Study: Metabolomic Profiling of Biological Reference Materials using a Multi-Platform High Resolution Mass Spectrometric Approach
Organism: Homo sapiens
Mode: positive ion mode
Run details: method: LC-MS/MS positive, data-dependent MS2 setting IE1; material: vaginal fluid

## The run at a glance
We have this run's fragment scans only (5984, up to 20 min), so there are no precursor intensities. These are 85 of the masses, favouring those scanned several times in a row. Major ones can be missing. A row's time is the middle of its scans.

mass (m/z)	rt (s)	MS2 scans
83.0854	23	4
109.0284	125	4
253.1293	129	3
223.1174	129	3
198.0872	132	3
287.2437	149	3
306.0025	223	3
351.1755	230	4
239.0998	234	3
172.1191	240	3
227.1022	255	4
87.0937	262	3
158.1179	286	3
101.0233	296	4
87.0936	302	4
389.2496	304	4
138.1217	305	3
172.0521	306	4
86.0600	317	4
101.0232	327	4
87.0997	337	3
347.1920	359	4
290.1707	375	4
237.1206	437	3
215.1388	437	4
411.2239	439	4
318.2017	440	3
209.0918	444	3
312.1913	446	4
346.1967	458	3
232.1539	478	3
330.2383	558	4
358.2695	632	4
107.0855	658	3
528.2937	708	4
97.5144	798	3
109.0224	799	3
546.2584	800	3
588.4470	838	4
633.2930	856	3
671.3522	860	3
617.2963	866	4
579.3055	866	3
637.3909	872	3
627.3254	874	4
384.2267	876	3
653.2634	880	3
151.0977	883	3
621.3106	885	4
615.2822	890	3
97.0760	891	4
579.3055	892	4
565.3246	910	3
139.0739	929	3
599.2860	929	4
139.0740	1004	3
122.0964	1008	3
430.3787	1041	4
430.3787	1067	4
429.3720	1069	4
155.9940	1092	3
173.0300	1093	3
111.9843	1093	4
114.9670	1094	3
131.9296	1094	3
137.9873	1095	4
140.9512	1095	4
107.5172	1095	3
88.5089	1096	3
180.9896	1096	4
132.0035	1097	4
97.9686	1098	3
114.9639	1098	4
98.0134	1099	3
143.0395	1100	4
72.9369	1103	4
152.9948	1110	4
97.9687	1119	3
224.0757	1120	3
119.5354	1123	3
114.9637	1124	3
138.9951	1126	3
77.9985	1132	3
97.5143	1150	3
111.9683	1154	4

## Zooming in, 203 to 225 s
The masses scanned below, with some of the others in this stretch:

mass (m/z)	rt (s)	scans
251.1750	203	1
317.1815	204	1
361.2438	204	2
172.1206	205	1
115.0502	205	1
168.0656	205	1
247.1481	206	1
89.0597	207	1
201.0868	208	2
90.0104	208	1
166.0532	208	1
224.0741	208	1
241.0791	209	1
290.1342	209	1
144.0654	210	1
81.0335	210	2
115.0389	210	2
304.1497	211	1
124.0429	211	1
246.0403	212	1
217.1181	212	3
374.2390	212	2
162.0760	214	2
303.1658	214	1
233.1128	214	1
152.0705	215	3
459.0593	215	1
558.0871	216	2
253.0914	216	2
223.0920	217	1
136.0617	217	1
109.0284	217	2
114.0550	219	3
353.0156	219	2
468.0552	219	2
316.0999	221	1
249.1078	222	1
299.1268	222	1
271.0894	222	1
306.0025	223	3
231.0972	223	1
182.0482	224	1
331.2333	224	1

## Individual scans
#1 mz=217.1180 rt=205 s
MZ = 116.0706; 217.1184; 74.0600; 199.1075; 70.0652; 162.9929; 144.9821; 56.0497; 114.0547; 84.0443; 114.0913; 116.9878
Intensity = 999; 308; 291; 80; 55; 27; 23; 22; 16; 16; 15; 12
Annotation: Neutral losses: H2O (water) to 199.1075. Tentative: H-thr-pro-oh (C9H16N2O4, [M+H]+), CC(O)C(N)C(=O)N1CCCC1C(=O)O, or a close isomer.

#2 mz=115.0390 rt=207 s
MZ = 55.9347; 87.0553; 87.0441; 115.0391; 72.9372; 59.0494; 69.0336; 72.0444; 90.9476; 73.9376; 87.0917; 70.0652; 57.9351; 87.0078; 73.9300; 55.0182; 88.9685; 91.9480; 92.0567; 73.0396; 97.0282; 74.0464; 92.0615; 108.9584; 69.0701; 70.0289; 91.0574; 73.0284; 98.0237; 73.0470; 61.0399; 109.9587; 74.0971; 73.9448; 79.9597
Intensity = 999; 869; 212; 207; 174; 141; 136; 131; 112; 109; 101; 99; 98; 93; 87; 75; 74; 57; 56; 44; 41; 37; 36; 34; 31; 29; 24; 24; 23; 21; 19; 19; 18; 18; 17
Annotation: Composition C5H7O3+; not identified further. This scan alone may not settle the call. Some main peaks are unassigned, so the spectrum may be mixed.

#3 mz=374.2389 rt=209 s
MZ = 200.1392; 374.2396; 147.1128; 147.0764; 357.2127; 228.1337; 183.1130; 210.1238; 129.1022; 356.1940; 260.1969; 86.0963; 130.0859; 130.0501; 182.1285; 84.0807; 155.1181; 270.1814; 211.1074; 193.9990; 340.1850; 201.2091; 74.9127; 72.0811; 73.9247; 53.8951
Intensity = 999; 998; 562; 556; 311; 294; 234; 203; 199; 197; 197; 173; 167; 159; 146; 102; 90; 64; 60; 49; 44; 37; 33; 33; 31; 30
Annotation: C16H32N5O5+; most likely C16H31N5O5 as [M+H]+. No structure assigned. Estimated probability 1.00. Likely class: Polypeptides.
Possible structures for C16H31N5O5 [M+H]+ (probability):
asparagylleucyllysine, CC(C)CC(NC(=O)C(N)CC(N)=O)C(=O)NC(CCCCN)C(=O)O 0.06
asparagylisoleucyllysine, CCC(C)C(NC(=O)C(N)CC(N)=O)C(=O)NC(CCCCN)C(=O)O 0.04
something else 0.90

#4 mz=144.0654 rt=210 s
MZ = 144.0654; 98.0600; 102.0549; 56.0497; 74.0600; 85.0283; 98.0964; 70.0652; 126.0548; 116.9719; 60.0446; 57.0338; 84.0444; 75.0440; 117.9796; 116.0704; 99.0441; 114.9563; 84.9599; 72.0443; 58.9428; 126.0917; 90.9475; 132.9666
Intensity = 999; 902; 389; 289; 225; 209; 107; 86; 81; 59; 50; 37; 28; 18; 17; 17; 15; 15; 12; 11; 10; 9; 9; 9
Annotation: Composition C6H10NO3+; not identified further. Estimated probability 1.00. Likely class: Carboxylic acids and derivatives. Possibly formed in the source.

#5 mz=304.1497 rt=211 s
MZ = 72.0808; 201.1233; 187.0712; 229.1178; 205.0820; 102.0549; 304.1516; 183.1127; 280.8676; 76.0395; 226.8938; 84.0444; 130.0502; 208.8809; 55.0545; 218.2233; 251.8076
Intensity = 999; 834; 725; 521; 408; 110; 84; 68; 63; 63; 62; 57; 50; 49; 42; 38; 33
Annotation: [M+H]+ of C12H21N3O6; a weak lead is Val-Glu-Gly, CC(C)C(N)C(=O)NC(CCC(=O)O)C(=O)NCC(=O)O or something close to it. Estimated probability 0.68.

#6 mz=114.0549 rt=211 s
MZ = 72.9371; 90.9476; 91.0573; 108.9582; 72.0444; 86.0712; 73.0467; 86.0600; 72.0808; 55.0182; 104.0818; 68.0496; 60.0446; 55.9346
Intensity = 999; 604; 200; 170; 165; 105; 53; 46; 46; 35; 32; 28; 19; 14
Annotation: Composition C5H8NO2+; not identified further. Possibly formed in the source. Some main peaks are unassigned, so the spectrum may be mixed.

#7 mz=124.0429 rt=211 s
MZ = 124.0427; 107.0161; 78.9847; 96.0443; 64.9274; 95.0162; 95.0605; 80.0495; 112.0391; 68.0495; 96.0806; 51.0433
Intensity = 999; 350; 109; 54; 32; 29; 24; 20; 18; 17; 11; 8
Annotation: Composition C3H10NO2S+; not identified further. Estimated probability 0.96.

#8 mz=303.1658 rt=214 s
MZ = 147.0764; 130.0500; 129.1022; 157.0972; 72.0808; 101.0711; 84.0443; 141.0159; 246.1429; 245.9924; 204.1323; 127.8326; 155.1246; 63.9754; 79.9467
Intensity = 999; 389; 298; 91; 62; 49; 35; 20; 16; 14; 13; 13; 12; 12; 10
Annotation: Fragments: 147.0764 C5H11N2O3+, 130.0500 C5H8NO3+, 129.1022 C6H13N2O+. [M+H]+ of C12H22N4O5; a weak lead is Gly-Val-Gln, CC(C)C(NC(=O)CN)C(=O)NC(CCC(N)=O)C(=O)O or something close to it. Estimated probability 0.51.
Possible structures for C12H22N4O5 [M+H]+ (probability):
Gly-Val-Gln, CC(C)C(NC(=O)CN)C(=O)NC(CCC(N)=O)C(=O)O 0.41
something else 0.59

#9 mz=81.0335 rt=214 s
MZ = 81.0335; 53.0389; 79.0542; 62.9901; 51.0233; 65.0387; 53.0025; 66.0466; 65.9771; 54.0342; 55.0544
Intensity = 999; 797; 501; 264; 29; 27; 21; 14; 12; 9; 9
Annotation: Composition C5H5O+; not identified further. Estimated probability 0.97.

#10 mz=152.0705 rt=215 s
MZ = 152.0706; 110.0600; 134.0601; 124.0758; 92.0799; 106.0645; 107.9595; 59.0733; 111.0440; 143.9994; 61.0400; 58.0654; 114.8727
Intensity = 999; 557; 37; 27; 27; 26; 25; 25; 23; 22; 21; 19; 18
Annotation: Composition C8H10NO2+; not identified further. Estimated probability 1.00.

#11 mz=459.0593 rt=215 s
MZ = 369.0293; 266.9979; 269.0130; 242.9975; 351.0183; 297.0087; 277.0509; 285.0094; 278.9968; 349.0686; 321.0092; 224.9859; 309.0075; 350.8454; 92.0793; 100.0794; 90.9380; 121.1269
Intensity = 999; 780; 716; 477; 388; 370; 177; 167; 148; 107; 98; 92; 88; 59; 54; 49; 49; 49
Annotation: Candidate ion formulas, none certain: C19H15N4O8S+, score 0.08. Mass differences fit C6H12O6 to 278.9968.

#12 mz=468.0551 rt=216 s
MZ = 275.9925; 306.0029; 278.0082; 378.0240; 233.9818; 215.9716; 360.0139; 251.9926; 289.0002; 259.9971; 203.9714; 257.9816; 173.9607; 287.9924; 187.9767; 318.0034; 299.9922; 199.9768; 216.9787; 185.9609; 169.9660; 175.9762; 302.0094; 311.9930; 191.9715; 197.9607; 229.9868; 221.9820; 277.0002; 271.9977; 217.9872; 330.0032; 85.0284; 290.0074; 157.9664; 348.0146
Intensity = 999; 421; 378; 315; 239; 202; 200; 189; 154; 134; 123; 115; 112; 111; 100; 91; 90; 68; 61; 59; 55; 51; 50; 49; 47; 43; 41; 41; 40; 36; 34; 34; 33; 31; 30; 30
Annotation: Candidate ion formulas, none certain: C14H18N3O13S+, score 0.22. Mass differences fit C6H10O5 to 306.0029, C6H12O6 to 287.9924.

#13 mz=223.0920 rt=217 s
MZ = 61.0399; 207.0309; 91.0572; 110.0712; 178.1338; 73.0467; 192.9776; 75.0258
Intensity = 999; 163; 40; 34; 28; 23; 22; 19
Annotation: Tentative composition C7H15N2O6+. The call may need more than this one scan. Estimated probability 0.82.
Possible structures for C7H14N2O6 [M+H]+ (probability):
NC(=O)NC1OC(CO)C(O)C(O)C1O 0.26
N=C(N)OC1OC(CO)C(O)C(O)C1O (in silico) 0.06
something else 0.68

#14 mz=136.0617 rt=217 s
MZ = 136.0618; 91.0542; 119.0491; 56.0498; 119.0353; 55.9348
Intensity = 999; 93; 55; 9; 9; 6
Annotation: Composition C5H6N5+; not identified further.

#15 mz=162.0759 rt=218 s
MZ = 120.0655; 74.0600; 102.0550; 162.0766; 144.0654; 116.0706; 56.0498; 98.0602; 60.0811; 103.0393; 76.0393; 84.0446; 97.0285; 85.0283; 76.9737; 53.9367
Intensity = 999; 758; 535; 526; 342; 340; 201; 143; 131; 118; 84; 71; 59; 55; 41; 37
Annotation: C6H12NO4+; most likely C6H11NO4 as [M+H]+. No structure assigned. Estimated probability 0.98.
Possible structures for C6H11NO4 [M+H]+ (probability):
N-acetyl-threonine, CC(=O)NC(C(=O)O)C(C)O 0.16
something else 0.84

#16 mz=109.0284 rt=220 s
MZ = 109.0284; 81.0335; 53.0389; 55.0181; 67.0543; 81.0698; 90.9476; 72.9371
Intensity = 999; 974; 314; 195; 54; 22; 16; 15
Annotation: Composition C6H5O2+; not identified further. Estimated probability 1.00.

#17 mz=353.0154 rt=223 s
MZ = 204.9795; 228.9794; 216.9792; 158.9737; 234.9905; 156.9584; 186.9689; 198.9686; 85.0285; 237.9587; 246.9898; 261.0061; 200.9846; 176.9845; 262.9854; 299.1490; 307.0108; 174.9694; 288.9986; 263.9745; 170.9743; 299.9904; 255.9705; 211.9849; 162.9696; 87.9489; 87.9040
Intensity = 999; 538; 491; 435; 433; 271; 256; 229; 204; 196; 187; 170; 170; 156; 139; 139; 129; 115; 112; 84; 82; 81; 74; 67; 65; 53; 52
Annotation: Reads as inorganic or metal-containing ion. Estimated probability 0.80.

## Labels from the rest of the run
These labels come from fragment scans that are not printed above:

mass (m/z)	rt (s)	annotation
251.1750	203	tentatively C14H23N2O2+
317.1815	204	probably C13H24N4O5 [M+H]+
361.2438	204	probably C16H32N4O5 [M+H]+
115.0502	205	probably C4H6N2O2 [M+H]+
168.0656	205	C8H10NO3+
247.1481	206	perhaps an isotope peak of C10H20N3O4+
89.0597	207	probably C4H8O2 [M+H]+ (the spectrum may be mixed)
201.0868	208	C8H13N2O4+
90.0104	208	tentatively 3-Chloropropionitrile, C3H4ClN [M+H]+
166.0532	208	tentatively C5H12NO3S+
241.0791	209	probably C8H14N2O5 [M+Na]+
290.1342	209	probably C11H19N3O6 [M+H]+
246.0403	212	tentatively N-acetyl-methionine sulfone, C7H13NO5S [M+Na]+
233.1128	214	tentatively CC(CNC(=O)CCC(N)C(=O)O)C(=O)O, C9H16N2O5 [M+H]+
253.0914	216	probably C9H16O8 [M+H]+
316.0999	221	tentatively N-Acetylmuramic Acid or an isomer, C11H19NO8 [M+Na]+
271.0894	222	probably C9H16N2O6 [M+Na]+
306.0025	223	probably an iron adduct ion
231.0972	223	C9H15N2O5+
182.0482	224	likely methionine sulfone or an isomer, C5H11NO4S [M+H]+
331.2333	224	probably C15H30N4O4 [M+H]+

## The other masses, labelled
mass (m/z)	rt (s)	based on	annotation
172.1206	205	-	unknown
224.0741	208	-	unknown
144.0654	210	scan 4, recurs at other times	C6H10NO3+ (perhaps background, or a peak's tail)
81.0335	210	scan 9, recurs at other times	C5H5O+ (perhaps background, or a peak's tail)
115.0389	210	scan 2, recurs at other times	probably C5H7O3+ (the spectrum may be mixed) (perhaps background, or a peak's tail)
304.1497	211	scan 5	tentatively Val-Glu-Gly or an isomer, C12H21N3O6 [M+H]+
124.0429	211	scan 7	C3H10NO2S+
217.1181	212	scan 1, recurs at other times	tentatively H-thr-pro-oh or an isomer, C9H16N2O4 [M+H]+ (perhaps background, or a peak's tail)
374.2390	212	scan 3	probably C16H31N5O5 [M+H]+
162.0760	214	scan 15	probably C6H11NO4 [M+H]+
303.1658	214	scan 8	tentatively Gly-Val-Gln or an isomer, C12H22N4O5 [M+H]+
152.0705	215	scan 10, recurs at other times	C8H10NO2+ (perhaps background, or a peak's tail)
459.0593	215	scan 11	unknown
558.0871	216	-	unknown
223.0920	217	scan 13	tentatively C7H15N2O6+
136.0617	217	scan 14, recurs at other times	probably C5H6N5+ (perhaps background, or a peak's tail)
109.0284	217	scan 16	C6H5O2+
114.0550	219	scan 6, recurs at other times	probably C5H8NO2+ (the spectrum may be mixed) (perhaps background, or a peak's tail)
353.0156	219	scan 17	probably an inorganic or metal-containing ion
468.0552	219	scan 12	unknown
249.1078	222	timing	probably [M+H]+ of the molecule that gives 271.0894 (C9H16N2O6)
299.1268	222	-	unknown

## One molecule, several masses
- At 222 s, 2 masses probably come from one molecule, C9H16N2O6: 271.0894 [M+Na]+ and 249.1078 [M+H]+.